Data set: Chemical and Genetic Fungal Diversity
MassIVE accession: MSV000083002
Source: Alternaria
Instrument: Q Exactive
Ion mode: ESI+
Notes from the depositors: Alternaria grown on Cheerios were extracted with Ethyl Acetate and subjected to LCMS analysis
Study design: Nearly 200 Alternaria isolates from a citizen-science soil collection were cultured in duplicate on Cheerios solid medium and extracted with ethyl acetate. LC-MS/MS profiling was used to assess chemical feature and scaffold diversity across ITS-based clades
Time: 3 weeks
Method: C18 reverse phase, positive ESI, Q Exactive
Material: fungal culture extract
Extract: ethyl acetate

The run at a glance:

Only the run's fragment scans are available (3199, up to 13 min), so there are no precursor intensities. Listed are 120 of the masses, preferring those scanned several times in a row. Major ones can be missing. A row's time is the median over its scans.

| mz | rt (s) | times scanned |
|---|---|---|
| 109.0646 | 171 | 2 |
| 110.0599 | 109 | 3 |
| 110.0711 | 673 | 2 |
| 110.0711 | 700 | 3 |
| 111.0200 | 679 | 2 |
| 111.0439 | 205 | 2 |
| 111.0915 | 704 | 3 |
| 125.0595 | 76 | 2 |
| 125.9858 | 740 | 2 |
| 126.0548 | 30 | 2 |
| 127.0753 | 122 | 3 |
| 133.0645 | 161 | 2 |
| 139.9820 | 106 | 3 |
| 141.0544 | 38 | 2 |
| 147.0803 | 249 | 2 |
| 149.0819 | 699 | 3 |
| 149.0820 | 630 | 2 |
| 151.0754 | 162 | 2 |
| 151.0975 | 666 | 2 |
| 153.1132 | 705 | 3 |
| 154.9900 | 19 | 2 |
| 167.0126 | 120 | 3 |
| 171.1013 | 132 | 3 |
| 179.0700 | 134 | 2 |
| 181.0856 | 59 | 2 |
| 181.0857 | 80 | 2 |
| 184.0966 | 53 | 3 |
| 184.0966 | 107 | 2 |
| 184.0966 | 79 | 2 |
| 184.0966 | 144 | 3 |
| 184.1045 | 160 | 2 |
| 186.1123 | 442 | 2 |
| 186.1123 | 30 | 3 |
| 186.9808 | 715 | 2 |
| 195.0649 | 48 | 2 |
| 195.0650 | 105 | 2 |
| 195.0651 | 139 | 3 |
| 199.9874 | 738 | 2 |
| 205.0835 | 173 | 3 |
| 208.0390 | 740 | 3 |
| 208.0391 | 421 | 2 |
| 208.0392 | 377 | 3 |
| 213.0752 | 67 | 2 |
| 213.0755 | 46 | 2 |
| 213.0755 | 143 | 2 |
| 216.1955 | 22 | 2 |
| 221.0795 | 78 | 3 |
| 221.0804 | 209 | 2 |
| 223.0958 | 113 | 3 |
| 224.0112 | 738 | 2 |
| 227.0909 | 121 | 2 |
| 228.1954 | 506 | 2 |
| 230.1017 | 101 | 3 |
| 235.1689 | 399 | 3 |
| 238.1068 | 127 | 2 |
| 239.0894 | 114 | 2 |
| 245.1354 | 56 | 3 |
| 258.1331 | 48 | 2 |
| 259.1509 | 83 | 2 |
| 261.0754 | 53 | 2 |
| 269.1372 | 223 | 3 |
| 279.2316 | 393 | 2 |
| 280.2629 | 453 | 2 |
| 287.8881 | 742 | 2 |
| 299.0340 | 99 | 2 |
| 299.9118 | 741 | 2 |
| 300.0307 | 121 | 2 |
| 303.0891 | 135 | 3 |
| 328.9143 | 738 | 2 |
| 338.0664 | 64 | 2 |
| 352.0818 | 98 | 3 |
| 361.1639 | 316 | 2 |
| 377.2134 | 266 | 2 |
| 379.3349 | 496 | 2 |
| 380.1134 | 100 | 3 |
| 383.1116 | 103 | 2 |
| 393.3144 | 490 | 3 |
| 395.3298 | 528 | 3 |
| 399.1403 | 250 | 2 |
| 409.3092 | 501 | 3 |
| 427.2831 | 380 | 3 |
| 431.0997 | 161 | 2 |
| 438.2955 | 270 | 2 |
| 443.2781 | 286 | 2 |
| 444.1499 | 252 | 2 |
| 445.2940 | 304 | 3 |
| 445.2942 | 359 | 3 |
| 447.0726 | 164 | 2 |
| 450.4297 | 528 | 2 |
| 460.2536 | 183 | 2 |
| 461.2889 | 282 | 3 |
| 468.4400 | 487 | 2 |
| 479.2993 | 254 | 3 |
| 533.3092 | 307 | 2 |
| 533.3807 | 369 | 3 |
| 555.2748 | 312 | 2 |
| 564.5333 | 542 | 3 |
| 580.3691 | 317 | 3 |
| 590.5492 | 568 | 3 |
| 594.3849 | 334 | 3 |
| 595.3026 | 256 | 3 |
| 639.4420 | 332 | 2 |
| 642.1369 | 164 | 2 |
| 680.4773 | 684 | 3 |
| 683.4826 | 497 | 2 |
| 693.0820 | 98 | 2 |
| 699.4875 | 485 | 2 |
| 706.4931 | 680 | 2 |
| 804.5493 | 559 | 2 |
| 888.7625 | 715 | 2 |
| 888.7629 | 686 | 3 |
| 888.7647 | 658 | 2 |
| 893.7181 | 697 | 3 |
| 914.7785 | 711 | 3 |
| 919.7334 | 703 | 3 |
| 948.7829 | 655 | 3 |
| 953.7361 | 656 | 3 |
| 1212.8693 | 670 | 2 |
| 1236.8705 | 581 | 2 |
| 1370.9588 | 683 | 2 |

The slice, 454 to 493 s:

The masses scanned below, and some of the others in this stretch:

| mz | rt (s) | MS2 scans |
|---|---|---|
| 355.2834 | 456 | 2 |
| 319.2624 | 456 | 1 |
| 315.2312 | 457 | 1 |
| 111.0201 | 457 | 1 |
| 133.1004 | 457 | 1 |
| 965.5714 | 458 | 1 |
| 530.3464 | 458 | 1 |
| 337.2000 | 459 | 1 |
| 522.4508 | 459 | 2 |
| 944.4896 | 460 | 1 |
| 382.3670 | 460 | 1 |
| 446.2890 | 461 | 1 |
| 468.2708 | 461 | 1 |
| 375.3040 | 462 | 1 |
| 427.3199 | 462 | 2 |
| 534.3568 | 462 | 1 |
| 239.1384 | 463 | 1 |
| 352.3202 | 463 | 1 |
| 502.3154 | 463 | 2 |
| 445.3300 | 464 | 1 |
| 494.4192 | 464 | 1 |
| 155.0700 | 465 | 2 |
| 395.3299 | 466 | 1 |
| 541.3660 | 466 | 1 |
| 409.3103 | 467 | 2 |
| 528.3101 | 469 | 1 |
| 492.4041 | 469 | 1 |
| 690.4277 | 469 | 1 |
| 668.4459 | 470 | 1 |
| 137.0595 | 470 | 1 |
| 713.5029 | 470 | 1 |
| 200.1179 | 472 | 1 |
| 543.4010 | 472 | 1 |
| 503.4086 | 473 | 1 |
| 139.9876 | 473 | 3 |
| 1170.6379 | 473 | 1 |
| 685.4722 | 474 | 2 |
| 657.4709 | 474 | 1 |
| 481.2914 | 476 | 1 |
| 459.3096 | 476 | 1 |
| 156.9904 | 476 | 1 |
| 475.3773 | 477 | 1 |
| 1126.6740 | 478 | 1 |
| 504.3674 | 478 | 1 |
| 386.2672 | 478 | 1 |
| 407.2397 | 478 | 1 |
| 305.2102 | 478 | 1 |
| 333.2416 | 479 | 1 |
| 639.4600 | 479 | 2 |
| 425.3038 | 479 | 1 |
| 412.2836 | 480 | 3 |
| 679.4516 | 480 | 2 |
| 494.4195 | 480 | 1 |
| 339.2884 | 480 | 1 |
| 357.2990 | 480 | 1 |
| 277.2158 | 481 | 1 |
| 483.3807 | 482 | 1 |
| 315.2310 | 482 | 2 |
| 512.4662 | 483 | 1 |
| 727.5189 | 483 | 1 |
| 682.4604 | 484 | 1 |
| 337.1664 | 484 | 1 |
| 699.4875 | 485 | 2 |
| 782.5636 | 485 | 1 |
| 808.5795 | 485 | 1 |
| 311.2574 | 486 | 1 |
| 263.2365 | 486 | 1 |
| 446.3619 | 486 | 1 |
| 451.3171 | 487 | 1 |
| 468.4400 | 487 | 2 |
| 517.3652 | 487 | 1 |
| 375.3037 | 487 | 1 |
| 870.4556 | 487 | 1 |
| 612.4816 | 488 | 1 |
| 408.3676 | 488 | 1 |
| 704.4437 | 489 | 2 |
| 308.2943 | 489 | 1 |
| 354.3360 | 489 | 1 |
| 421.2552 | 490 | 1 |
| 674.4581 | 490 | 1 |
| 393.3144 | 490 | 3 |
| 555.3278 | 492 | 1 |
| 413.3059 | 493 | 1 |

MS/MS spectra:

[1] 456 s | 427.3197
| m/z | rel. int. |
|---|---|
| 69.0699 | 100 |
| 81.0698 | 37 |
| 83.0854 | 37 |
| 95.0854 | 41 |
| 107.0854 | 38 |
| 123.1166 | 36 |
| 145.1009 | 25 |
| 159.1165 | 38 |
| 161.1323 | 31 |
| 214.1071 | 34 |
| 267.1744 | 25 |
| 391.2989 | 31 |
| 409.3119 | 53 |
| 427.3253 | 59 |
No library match. No formula scored well. Losses from the precursor: 2 H2O to 391.2989. By mass alone: 161.1323 C12H17+, 159.1165 C12H15+, 145.1009 C11H13+, 123.1166 C9H15+, 107.0854 C8H11+, 95.0854 C7H11+, 83.0854 C6H11+, 81.0698 C6H9+, 69.0699 C5H9+.

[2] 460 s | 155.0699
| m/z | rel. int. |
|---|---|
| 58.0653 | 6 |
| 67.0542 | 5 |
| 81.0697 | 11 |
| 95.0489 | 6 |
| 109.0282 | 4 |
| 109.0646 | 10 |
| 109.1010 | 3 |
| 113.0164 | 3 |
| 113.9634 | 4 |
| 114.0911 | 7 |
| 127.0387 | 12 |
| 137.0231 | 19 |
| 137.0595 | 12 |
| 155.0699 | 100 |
C8H11O3+; most likely C8H10O3 as [M+H]+. No structure assigned.
Fragment ions:
67.0542: C5H7+
81.0697: C6H9+
95.0489: C6H7O+
109.0282: C6H5O2+
109.0646: C7H9O+
127.0387: C6H7O3+
137.0595: C8H9O2+
155.0699: precursor

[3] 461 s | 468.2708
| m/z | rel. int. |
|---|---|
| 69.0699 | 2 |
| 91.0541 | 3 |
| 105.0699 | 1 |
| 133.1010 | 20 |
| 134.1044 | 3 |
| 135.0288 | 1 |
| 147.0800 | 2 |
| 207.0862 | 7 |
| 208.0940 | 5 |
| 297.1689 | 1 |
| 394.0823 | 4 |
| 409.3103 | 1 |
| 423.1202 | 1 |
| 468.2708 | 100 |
C26H39NNaO5+; most likely C26H39NO5 as [M+Na]+. No structure assigned. This scan alone may not settle the call.
Fragment ions:
69.0699: C5H9+
91.0541: C7H7+
105.0699: C8H9+
133.1010: C10H13+
135.0288: C4H7O5+
147.0800: C10H11O+
208.0940: C9H15NNaO3+
297.1689: C16H25O5+
468.2708: precursor

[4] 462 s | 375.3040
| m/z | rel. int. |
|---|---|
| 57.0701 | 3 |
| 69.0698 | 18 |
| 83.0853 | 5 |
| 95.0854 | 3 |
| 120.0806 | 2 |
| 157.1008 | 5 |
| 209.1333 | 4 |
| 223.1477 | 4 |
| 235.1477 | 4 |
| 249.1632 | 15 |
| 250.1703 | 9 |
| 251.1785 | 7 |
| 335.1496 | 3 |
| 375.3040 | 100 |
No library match. Formula candidates: C28H39+, score 0.79. Assuming C28H39+: peaks explained: 251.1785 C19H23+, 249.1632 C19H21+, 235.1477 C18H19+, 223.1477 C17H19+, 157.1008 C12H13+, 95.0854 C7H11+, 83.0853 C6H11+, 69.0698 C5H9+, 57.0701 C4H9+.

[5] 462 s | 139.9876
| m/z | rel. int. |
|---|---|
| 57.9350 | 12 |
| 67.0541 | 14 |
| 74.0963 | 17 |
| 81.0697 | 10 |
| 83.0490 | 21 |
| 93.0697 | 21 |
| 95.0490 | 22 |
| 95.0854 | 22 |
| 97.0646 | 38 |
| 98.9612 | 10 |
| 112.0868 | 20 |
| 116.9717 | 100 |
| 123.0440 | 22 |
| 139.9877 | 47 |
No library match. No formula scored well.

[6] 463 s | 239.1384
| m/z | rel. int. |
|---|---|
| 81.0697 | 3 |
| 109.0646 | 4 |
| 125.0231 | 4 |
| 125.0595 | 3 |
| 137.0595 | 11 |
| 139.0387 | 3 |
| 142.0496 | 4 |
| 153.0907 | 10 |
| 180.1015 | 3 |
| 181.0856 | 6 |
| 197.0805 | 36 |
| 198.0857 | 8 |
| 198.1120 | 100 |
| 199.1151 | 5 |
Tentative composition C12H19N2O3+.
Fragment ions:
137.0595: C8H9O2+
142.0496: C6H8NO3+
153.0907: C9H13O2+
181.0856: C10H13O3+
198.1120: C10H16NO3+

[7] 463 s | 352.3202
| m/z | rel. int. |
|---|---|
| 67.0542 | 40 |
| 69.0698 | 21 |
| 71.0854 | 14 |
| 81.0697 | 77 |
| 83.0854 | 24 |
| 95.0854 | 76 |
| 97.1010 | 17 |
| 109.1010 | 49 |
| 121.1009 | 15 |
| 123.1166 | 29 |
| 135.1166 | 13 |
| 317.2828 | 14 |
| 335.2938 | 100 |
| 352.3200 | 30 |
Tentatively the lipid FA 22:3 (C22H38O2, [M+NH4]+).
Fragment ions:
67.0542: C5H7+
69.0698: C5H9+
71.0854: C5H11+
81.0697: C6H9+
83.0854: C6H11+
95.0854: C7H11+
97.1010: C7H13+
109.1010: C8H13+
121.1009: C9H13+
123.1166: C9H15+
135.1166: C10H15+
317.2828: C22H37O+
335.2938: C22H39O2+
352.3200: precursor

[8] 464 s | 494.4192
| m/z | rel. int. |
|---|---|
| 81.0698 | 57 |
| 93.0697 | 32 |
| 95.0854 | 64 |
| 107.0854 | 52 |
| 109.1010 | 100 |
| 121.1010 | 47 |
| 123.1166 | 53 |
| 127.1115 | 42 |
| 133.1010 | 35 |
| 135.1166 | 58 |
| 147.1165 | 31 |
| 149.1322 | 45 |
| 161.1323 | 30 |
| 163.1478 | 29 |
C30H56NO4+; most likely C30H52O4 as [M+NH4]+. No structure assigned. Class: Prenol lipids.
Fragment ions:
81.0698: C6H9+
93.0697: C7H9+
95.0854: C7H11+
107.0854: C8H11+
109.1010: C8H13+
121.1010: C9H13+
123.1166: C9H15+
127.1115: C8H15O+
133.1010: C10H13+
135.1166: C10H15+
147.1165: C11H15+
149.1322: C11H17+
161.1323: C12H17+
163.1478: C12H19+

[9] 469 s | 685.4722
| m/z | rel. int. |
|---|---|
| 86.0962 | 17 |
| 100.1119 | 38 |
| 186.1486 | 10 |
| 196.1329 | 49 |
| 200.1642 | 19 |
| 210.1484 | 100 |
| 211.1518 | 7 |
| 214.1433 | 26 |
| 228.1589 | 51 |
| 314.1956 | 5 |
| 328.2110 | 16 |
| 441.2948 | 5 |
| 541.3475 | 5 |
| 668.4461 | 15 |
C35H65N4O9+; most likely C35H61N3O9 as [M+NH4]+. No structure assigned.
Structure candidates for C35H61N3O9 [M+NH4]+, most likely first:
Enniatin A1, CCC(C)C1C(=O)OC(C(C)C)C(=O)N(C)C(C(C)CC)C(=O)OC(C(C)C)C(=O)N(C)C(C(C)C)C(=O)OC(C(C)C)C(=O)N1C, p=0.10
CCC(C)C1C(=O)OC(C(C)C)C(=O)N(C)C(CC(C)C)C(=O)OC(C(C)C)C(=O)N(C)C(C(C)C)C(=O)OC(C(C)C)C(=O)N1C, p=0.03
something else, p=0.87
Fragment ions:
86.0962: C5H12N+
100.1119: C6H14N+
186.1486: C10H20NO2+
196.1329: C11H18NO2+
200.1642: C11H22NO2+
210.1484: C12H20NO2+
214.1433: C11H20NO3+
228.1589: C12H22NO3+
314.1956: C16H28NO5+
328.2110: C17H30NO5+
441.2948: C23H41N2O6+
541.3475: C28H49N2O8+
668.4461: C35H62N3O9+

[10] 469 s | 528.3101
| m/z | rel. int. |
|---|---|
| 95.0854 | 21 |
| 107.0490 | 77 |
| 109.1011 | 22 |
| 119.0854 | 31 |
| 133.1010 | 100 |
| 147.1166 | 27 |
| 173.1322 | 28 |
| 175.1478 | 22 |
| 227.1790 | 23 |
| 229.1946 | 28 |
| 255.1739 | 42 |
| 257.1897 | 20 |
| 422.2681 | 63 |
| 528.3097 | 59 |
C34H42NO4+; most likely C34H41NO4 as [M+H]+. No structure assigned.
Fragment ions:
95.0854: C7H11+
107.0490: C7H7O+
109.1011: C8H13+
119.0854: C9H11+
133.1010: C10H13+
147.1166: C11H15+
173.1322: C13H17+
175.1478: C13H19+
227.1790: C17H23+
229.1946: C17H25+
255.1739: C18H23O+
257.1897: C18H25O+
422.2681: C27H36NO3+
528.3097: precursor

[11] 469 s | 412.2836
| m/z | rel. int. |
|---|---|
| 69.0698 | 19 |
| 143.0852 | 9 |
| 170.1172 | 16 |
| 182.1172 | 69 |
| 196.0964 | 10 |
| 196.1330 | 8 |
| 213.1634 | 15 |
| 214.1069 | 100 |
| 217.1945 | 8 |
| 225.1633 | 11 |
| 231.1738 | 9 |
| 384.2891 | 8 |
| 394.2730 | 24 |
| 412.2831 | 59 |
Ion formula C26H38NO3+; adduct and structure open. Class: Prenol lipids.
Fragment ions:
69.0698: C5H9+
143.0852: C11H11+
170.1172: C9H16NO2+
182.1172: C10H16NO2+
196.0964: C10H14NO3+
196.1330: C11H18NO2+
213.1634: C16H21+
217.1945: C16H25+
225.1633: C17H21+
231.1738: C16H23O+
384.2891: C25H38NO2+
394.2730: C26H36NO2+
412.2831: precursor

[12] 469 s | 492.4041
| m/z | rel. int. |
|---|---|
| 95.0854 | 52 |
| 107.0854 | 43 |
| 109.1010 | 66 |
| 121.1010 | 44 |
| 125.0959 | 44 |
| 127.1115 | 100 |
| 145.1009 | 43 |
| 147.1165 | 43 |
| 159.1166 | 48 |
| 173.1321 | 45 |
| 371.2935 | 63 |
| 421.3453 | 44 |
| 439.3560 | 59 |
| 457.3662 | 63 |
C30H54NO4+; most likely C30H50O4 as [M+NH4]+. No structure assigned.
Fragment ions:
95.0854: C7H11+
107.0854: C8H11+
109.1010: C8H13+
121.1010: C9H13+
125.0959: C8H13O+
127.1115: C8H15O+
145.1009: C11H13+
147.1165: C11H15+
159.1166: C12H15+
173.1321: C13H17+
421.3453: C30H45O+
439.3560: C30H47O2+
457.3662: C30H49O3+

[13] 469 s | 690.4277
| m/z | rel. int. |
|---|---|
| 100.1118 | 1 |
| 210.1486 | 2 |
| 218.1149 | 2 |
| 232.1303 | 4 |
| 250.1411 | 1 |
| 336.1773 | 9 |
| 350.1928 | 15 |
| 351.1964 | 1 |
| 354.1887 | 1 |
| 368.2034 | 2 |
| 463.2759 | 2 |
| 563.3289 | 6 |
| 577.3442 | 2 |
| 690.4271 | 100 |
Comes out with scan 9, and together they fit one molecule, C35H61N3O9, as [M+NH4]+ there and [M+Na]+ here. The ion is then C35H61N3NaO9+.
Fragment ions:
100.1118: C6H14N+
210.1486: C12H20NO2+
218.1149: C11H17NNaO2+
232.1303: C12H19NNaO2+
250.1411: C12H21NNaO3+
354.1887: C16H29NNaO6+
463.2759: C23H40N2NaO6+
563.3289: C28H48N2NaO8+
577.3442: C29H50N2NaO8+
690.4271: precursor

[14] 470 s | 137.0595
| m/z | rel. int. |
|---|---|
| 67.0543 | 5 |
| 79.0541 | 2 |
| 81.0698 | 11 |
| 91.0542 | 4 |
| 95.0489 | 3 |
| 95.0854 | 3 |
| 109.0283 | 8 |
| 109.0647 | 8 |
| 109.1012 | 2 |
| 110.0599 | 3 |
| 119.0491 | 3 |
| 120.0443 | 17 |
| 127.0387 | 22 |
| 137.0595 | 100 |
Ion formula C8H9O2+; adduct and structure open.

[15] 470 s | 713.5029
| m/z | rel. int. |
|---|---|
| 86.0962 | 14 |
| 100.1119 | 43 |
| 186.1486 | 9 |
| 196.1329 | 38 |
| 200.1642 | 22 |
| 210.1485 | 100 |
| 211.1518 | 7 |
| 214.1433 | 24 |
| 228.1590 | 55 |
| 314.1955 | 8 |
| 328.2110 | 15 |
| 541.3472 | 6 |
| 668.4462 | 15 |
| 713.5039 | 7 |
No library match. Formula candidates: C37H69N4O9+, score 0.13. Losses from the precursor: C2H7N to 668.4462. By mass alone: 100.1119 C6H14N+, 86.0962 C5H12N+.

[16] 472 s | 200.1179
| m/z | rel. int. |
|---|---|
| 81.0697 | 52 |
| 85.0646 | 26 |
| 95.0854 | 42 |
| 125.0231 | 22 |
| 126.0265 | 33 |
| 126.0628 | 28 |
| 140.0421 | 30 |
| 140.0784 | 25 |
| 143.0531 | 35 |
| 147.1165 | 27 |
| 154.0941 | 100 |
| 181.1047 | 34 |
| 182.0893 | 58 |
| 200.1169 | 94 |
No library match. No formula scored well. By mass alone: 147.1165 C11H15+.

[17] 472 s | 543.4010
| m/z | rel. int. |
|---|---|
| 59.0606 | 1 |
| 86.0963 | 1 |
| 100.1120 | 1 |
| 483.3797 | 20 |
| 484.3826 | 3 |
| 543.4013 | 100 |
Tentative composition C32H56NaO5+.
Fragment ions:
483.3797: C30H52NaO3+
543.4013: precursor

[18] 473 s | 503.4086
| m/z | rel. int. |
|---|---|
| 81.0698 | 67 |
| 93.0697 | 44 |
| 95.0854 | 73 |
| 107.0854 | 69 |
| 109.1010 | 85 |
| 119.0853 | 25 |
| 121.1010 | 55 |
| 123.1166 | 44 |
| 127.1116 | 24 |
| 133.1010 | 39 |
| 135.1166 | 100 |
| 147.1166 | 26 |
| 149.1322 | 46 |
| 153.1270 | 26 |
Ion formula C32H55O4+; adduct and structure open.
Fragment ions:
81.0698: C6H9+
93.0697: C7H9+
95.0854: C7H11+
107.0854: C8H11+
109.1010: C8H13+
119.0853: C9H11+
121.1010: C9H13+
123.1166: C9H15+
127.1116: C8H15O+
133.1010: C10H13+
135.1166: C10H15+
147.1166: C11H15+
149.1322: C11H17+
153.1270: C10H17O+

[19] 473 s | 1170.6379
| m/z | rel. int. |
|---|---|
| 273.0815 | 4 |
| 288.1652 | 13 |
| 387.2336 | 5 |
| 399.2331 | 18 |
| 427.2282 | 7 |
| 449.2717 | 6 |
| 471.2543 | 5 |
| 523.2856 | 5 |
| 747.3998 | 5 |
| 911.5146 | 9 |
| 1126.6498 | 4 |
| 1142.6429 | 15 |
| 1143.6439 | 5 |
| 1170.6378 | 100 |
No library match. No formula scored well. Losses from the precursor: CO to 1142.6429, CO2 to 1126.6498.

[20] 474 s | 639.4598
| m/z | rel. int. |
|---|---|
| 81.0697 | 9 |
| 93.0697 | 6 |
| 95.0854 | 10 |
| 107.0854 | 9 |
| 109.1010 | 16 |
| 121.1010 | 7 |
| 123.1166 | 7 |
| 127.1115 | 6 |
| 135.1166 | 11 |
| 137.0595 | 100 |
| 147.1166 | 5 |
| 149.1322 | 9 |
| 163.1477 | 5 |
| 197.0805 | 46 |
Tentative composition C38H64NaO6+. Another ion of the same compound would help confirm this.
Fragment ions:
81.0697: C6H9+
93.0697: C7H9+
95.0854: C7H11+
107.0854: C8H11+
109.1010: C8H13+
121.1010: C9H13+
123.1166: C9H15+
127.1115: C8H15O+
135.1166: C10H15+
137.0595: C8H9O2+
147.1166: C11H15+
149.1322: C11H17+
163.1477: C12H19+
197.0805: C10H13O4+

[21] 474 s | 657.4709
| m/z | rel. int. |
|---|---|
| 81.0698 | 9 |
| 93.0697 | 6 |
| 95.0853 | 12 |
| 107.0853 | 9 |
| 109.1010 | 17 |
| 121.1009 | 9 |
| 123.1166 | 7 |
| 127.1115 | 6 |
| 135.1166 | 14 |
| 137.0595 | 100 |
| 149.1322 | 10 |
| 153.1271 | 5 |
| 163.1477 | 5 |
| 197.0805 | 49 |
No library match. Formula candidates: C40H65O7+, score 0.86. If right, neutral C40H64O7, [M+H]+. Assuming C40H65O7+: assigned product ions: 197.0805 C10H13O4+, 163.1477 C12H19+, 153.1271 C10H17O+, 149.1322 C11H17+, 137.0595 C8H9O2+, 135.1166 C10H15+, 127.1115 C8H15O+, 123.1166 C9H15+, 121.1009 C9H13+, 109.1010 C8H13+, 107.0853 C8H11+, 95.0853 C7H11+, 93.0697 C7H9+, 81.0698 C6H9+.

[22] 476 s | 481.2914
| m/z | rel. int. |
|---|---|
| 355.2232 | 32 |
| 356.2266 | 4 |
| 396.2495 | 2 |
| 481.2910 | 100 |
C28H42NaO5+; most likely C28H42O5 as [M+Na]+. No structure assigned.
Fragment ions:
355.2232: C21H32NaO3+
481.2910: precursor

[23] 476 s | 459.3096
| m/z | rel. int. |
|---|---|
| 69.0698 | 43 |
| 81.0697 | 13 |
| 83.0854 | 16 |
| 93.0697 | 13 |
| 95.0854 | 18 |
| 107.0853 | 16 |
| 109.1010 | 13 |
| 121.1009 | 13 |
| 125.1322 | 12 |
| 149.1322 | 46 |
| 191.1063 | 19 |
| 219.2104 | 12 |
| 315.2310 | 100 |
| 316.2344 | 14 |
Appears at about the same time as scan 22, and the two masses fit one molecule, C28H42O5, as [M+Na]+ there and [M+H]+ here. [M+H]+ of C28H42O5; a weak lead is Chaxine B, CC(C)C(C)C=CC(C)C1CCC2C(=CC(=O)OC3(C)CCC(O)CC3=O)C(=O)CCC21C or something close to it. Class: Prenol lipids.
Structure candidates for C28H42O5 [M+H]+, most likely first:
Chaxine B, CC(C)C(C)C=CC(C)C1CCC2C(=CC(=O)OC3(C)CCC(O)CC3=O)C(=O)CCC21C, p=0.41
CC(C)C(C)C=CC(C)C1CCC2C(=CC(=O)OC3CCC(C)(O)C(=O)C3)C(=O)CCC21C, p=0.16
something else, p=0.43
Fragment ions:
69.0698: C5H9+
81.0697: C6H9+
83.0854: C6H11+
93.0697: C7H9+
95.0854: C7H11+
107.0853: C8H11+
109.1010: C8H13+
121.1009: C9H13+
125.1322: C9H17+
149.1322: C11H17+
191.1063: C12H15O2+
219.2104: C16H27+
315.2310: C21H31O2+

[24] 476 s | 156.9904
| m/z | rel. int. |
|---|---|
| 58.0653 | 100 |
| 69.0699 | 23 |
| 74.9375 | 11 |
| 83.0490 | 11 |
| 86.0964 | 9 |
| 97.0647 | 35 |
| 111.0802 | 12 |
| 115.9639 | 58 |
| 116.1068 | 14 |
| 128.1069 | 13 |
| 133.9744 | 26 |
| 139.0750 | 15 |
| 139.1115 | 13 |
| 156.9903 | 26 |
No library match. No formula scored well.

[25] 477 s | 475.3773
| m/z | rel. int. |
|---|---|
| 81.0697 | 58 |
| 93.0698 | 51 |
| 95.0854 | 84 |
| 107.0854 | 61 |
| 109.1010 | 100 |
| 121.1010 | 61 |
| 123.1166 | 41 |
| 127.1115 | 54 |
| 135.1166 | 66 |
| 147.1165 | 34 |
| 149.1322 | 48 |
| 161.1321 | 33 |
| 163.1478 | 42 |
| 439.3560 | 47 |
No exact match. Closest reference: Panaxadiol, CC1(C)CCCC(C)(C2CCC3(C)C2C(O)CC2C4(C)CCC(O)C(C)(C)C4CCC23C)O1 ([M+H]+ 461.3989), shifted by +13.9793 (+O -H2). Formula C30H50O4, [M+H]+. Most simply CH2 oxidized to a carbonyl, position undetermined. The link is tentative.
Fragment ions:
81.0697: C6H9+
93.0698: C7H9+
95.0854: C7H11+
107.0854: C8H11+
109.1010: C8H13+
121.1010: C9H13+
123.1166: C9H15+
127.1115: C8H15O+
135.1166: C10H15+
147.1165: C11H15+
149.1322: C11H17+
161.1321: C12H17+
163.1478: C12H19+
439.3560: C30H47O2+

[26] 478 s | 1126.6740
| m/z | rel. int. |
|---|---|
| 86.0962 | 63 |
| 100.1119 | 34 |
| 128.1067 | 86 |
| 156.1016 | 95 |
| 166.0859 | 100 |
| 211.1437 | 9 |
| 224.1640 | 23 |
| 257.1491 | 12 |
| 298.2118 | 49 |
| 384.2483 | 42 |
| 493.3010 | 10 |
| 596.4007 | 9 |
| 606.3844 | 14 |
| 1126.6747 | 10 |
[M+H]+ of C57H91N9O14; a weak lead is SDZ 90-215, CCC(C)C1C(=O)N(C)C(C(C)CC)C(=O)NCC(=O)N(C)C(C(C)C)C(=O)NC(Cc2ccc(OC)cc2)C(=O)OC(C)C(=O)N2CCCCC2C(=O)N(C)C(C(C)C)C(=O)NC(C(C)C)C(=O)N(C)C(CC(=O)O)C(=O)N1C or something close to it.
Structure candidates for C57H91N9O14 [M+H]+, most likely first:
SDZ 90-215, CCC(C)C1C(=O)N(C)C(C(C)CC)C(=O)NCC(=O)N(C)C(C(C)C)C(=O)NC(Cc2ccc(OC)cc2)C(=O)OC(C)C(=O)N2CCCCC2C(=O)N(C)C(C(C)C)C(=O)NC(C(C)C)C(=O)N(C)C(CC(=O)O)C(=O)N1C, p=0.39
something else, p=0.61
Fragment ions:
86.0962: C5H12N+
100.1119: C6H14N+
128.1067: C7H14NO+
156.1016: C8H14NO2+
166.0859: C9H12NO2+
211.1437: C11H19N2O2+
224.1640: C13H22NO2+
257.1491: C12H21N2O4+
298.2118: C15H28N3O3+
384.2483: C19H34N3O5+
1126.6747: precursor

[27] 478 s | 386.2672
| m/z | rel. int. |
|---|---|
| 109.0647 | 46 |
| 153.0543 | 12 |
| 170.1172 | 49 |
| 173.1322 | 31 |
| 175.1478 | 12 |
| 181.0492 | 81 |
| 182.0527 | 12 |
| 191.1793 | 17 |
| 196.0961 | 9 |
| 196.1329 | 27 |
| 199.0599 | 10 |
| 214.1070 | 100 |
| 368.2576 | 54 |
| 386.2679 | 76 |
C24H36NO3+; most likely C24H35NO3 as [M+H]+. No structure assigned.
Fragment ions:
109.0647: C7H9O+
153.0543: C8H9O3+
170.1172: C9H16NO2+
173.1322: C13H17+
175.1478: C13H19+
191.1793: C14H23+
196.0961: C10H14NO3+
196.1329: C11H18NO2+
368.2576: C24H34NO2+
386.2679: precursor

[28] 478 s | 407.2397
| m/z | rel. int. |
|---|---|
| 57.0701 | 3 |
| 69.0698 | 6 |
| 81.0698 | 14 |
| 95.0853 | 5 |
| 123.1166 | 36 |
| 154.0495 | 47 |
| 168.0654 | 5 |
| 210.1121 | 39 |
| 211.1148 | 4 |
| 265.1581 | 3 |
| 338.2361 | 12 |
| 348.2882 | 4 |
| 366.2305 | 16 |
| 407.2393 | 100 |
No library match. No formula scored well. By mass alone: 168.0654 C8H10NO3+, 154.0495 C7H8NO3+, 123.1166 C9H15+, 95.0853 C7H11+, 81.0698 C6H9+, 69.0698 C5H9+, 57.0701 C4H9+.

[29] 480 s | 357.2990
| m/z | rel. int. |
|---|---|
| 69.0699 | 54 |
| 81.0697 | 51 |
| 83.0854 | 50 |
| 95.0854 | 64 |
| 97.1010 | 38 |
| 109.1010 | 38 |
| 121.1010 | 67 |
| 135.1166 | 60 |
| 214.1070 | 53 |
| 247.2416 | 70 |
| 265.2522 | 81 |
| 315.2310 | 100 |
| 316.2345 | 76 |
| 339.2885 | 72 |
Ion formula C21H41O4+; adduct and structure open.
Fragment ions:
69.0699: C5H9+
81.0697: C6H9+
83.0854: C6H11+
95.0854: C7H11+
97.1010: C7H13+
109.1010: C8H13+
121.1010: C9H13+
135.1166: C10H15+
247.2416: C18H31+
265.2522: C18H33O+
339.2885: C21H39O3+

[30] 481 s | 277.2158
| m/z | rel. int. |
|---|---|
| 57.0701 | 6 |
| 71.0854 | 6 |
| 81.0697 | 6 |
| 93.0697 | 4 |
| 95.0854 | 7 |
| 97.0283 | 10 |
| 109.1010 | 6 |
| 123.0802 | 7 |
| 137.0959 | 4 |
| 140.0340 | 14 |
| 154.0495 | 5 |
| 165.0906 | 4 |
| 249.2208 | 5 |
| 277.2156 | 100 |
Ion formula C18H29O2+; adduct and structure open.
Fragment ions:
57.0701: C4H9+
71.0854: C5H11+
81.0697: C6H9+
93.0697: C7H9+
95.0854: C7H11+
97.0283: C5H5O2+
109.1010: C8H13+
123.0802: C8H11O+
137.0959: C9H13O+
165.0906: C10H13O2+
249.2208: C17H29O+
277.2156: precursor

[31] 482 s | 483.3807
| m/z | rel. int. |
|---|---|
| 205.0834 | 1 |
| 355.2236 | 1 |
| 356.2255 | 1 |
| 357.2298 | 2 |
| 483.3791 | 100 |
Tentative composition C30H52NaO3+. This scan alone may not settle the call.

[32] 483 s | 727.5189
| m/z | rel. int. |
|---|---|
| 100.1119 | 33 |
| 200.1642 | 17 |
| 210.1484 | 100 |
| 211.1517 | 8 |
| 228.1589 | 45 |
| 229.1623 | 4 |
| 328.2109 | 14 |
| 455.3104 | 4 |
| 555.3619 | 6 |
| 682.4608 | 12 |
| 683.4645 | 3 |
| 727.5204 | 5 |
Tentative composition C38H71N4O9+.
Fragment ions:
100.1119: C6H14N+
200.1642: C11H22NO2+
210.1484: C12H20NO2+
228.1589: C12H22NO3+
328.2109: C17H30NO5+
455.3104: C24H43N2O6+
555.3619: C29H51N2O8+
682.4608: C36H64N3O9+
727.5204: precursor

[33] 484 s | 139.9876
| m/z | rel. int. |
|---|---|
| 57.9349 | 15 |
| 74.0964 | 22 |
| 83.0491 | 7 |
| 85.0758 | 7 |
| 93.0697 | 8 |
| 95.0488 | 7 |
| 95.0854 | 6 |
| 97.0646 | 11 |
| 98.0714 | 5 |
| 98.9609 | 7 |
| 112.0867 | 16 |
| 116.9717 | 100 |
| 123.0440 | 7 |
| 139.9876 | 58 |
Reads as inorganic or metal-containing ion. This scan alone may not settle the call.

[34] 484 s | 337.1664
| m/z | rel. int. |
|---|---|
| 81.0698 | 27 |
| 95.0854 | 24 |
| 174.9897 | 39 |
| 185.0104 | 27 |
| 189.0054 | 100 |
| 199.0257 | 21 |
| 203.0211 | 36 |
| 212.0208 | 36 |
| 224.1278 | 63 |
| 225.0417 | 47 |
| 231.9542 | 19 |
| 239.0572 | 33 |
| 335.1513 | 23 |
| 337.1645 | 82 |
Reads as metal adduct ion.

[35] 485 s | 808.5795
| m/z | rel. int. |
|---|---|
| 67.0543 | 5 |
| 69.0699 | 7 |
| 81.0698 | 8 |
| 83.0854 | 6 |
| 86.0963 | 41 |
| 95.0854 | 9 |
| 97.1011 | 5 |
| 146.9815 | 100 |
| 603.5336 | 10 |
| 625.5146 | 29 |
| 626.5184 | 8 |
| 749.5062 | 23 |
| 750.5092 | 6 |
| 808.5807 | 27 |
C44H84NNaO8P+; most likely C44H84NO8P as [M+Na]+. No structure assigned.
Fragment ions:
67.0543: C5H7+
69.0699: C5H9+
81.0698: C6H9+
83.0854: C6H11+
86.0963: C5H12N+
95.0854: C7H11+
97.1011: C7H13+
146.9815: C2H5NaO4P+
749.5062: C41H75NaO8P+
808.5807: precursor

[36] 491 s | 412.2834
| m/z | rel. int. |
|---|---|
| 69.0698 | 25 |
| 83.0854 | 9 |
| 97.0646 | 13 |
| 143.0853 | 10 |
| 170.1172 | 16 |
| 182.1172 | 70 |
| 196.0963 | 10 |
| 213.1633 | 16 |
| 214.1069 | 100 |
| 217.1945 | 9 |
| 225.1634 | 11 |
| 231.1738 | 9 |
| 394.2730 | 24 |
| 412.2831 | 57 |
Ion formula C26H38NO3+; adduct and structure open. Class: Prenol lipids.
Fragment ions:
69.0698: C5H9+
83.0854: C6H11+
97.0646: C6H9O+
143.0853: C11H11+
170.1172: C9H16NO2+
182.1172: C10H16NO2+
196.0963: C10H14NO3+
213.1633: C16H21+
217.1945: C16H25+
225.1634: C17H21+
231.1738: C16H23O+
394.2730: C26H36NO2+
412.2831: precursor

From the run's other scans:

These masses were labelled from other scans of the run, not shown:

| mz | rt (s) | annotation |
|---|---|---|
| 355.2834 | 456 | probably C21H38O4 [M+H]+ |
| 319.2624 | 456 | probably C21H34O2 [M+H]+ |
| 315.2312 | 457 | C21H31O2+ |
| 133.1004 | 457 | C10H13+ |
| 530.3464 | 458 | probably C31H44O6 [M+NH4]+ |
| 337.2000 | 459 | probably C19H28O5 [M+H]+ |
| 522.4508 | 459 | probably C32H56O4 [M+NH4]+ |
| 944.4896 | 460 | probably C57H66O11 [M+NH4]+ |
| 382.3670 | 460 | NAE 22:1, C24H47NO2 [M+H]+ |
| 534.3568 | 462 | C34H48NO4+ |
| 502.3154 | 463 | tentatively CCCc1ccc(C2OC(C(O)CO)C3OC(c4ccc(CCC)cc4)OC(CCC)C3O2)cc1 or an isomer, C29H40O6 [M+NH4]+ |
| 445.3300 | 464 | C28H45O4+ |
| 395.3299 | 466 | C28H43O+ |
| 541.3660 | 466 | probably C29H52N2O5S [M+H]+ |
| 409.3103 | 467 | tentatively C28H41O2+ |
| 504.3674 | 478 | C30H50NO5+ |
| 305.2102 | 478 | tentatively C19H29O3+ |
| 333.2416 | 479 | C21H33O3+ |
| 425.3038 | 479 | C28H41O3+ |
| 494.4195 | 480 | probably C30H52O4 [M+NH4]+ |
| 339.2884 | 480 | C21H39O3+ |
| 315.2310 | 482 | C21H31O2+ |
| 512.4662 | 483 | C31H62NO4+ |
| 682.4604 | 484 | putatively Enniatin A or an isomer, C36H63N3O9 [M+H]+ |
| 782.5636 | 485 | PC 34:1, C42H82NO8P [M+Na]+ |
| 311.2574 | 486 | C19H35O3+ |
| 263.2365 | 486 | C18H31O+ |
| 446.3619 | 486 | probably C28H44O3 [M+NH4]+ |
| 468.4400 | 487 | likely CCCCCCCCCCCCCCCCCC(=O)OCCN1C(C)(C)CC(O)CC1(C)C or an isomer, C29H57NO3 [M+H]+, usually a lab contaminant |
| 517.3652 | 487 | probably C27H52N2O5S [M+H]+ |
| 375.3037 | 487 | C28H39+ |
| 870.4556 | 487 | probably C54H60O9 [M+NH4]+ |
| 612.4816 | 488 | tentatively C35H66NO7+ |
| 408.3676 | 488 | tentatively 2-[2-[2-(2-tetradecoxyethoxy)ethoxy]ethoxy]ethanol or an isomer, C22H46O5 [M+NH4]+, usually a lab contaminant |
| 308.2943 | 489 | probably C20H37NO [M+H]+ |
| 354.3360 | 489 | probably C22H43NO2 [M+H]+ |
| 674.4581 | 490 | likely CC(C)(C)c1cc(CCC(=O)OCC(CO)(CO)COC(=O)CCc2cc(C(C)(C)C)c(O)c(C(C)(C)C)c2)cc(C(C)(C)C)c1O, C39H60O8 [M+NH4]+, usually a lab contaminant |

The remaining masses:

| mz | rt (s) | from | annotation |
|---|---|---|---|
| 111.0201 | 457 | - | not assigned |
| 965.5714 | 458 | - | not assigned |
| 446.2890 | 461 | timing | probably [M+H]+ of the molecule that gives 468.2708 (C26H39NO5) |
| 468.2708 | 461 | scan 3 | probably C26H39NO5 [M+Na]+ |
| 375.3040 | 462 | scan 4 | not assigned |
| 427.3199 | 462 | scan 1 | not assigned |
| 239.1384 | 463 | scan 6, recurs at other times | tentatively C12H19N2O3+ (perhaps background, or a peak's tail) |
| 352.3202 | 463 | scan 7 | tentatively FA 22:3, C22H38O2 [M+NH4]+ |
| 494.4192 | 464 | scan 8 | probably C30H52O4 [M+NH4]+ |
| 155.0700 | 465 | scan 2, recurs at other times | probably C8H10O3 [M+H]+ (perhaps background, or a peak's tail) |
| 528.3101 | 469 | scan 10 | probably C34H41NO4 [M+H]+ |
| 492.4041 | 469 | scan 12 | probably C30H50O4 [M+NH4]+ |
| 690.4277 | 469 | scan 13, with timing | probably [M+Na]+ of the molecule that gives 685.4722 (C35H61N3O9) |
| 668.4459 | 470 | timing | probably [M+H]+ of the molecule that gives 685.4722 (C35H61N3O9) |
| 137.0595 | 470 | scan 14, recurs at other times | probably C8H9O2+ (perhaps background, or a peak's tail) |
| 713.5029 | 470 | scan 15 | not assigned |
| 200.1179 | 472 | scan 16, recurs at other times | not assigned (perhaps background, or a peak's tail) |
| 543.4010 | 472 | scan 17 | tentatively C32H56NaO5+ |
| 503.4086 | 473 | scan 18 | C32H55O4+ |
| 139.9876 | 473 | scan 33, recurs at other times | probably an inorganic or metal-containing ion (perhaps background, or a peak's tail) |
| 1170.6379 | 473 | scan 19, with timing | probably [M+2Na-H]+ of the molecule that gives 1126.6740 (tentatively SDZ 90-215 or an isomer) |
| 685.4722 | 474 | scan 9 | probably C35H61N3O9 [M+NH4]+ |
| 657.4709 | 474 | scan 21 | not assigned |
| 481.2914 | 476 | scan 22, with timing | probably [M+Na]+ of the molecule that gives 459.3096 (tentatively Chaxine B or an isomer) |
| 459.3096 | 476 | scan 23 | tentatively Chaxine B or an isomer, C28H42O5 [M+H]+ |
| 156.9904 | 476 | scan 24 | not assigned |
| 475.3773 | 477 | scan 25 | probably C30H50O4 [M+H]+ |
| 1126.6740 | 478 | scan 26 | tentatively SDZ 90-215 or an isomer, C57H91N9O14 [M+H]+ |
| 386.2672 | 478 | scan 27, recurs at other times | probably C24H35NO3 [M+H]+ (perhaps background, or a peak's tail) |
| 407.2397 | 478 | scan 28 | not assigned |
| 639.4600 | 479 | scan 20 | tentatively C38H64NaO6+ |
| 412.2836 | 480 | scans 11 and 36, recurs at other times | C26H38NO3+ (perhaps background, or a peak's tail) |
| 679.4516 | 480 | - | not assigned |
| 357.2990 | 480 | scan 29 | C21H41O4+ |
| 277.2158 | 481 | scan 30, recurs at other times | C18H29O2+ (perhaps background, or a peak's tail) |
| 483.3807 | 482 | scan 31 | tentatively C30H52NaO3+ |
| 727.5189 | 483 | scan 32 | tentatively C38H71N4O9+ |
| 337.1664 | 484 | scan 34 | probably a metal adduct ion |
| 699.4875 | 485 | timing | probably [M+NH4]+ of the molecule that gives 682.4604 (putatively Enniatin A or an isomer) |
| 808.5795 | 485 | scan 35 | probably C44H84NO8P [M+Na]+ |
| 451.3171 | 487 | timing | probably [M+Na]+ of the molecule that gives 446.3619 (C28H44O3) |
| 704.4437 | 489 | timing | probably [M+Na]+ of the molecule that gives 682.4604 (putatively Enniatin A or an isomer) |
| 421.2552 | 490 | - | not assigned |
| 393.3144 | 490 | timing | probably [M+H-2H2O]+ of the molecule that gives 446.3619 (C28H44O3) |
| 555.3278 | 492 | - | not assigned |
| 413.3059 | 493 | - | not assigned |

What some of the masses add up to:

- At 461 s, 2 masses probably come from one molecule, C26H39NO5: 468.2708 [M+Na]+ and 446.2890 [M+H]+.
- At 474 s, 3 masses probably come from one molecule, C35H61N3O9: 685.4722 [M+NH4]+, 668.4459 [M+H]+ and 690.4277 [M+Na]+.
- At 476 s, 2 masses probably come from one molecule, tentatively Chaxine B or an isomer (C28H42O5): 459.3096 [M+H]+ and 481.2914 [M+Na]+.
- At 478 s, 2 masses probably come from one molecule, tentatively SDZ 90-215 or an isomer (C57H91N9O14): 1126.6740 [M+H]+ and 1170.6379 [M+2Na-H]+.
- At 484 s, 3 masses probably come from one molecule, putatively Enniatin A or an isomer (C36H63N3O9): 682.4604 [M+H]+, 704.4437 [M+Na]+ and 699.4875 [M+NH4]+.
- At 486 s, 3 masses probably come from one molecule, C28H44O3: 446.3619 [M+NH4]+, 451.3171 [M+Na]+ and 393.3144 [M+H-2H2O]+.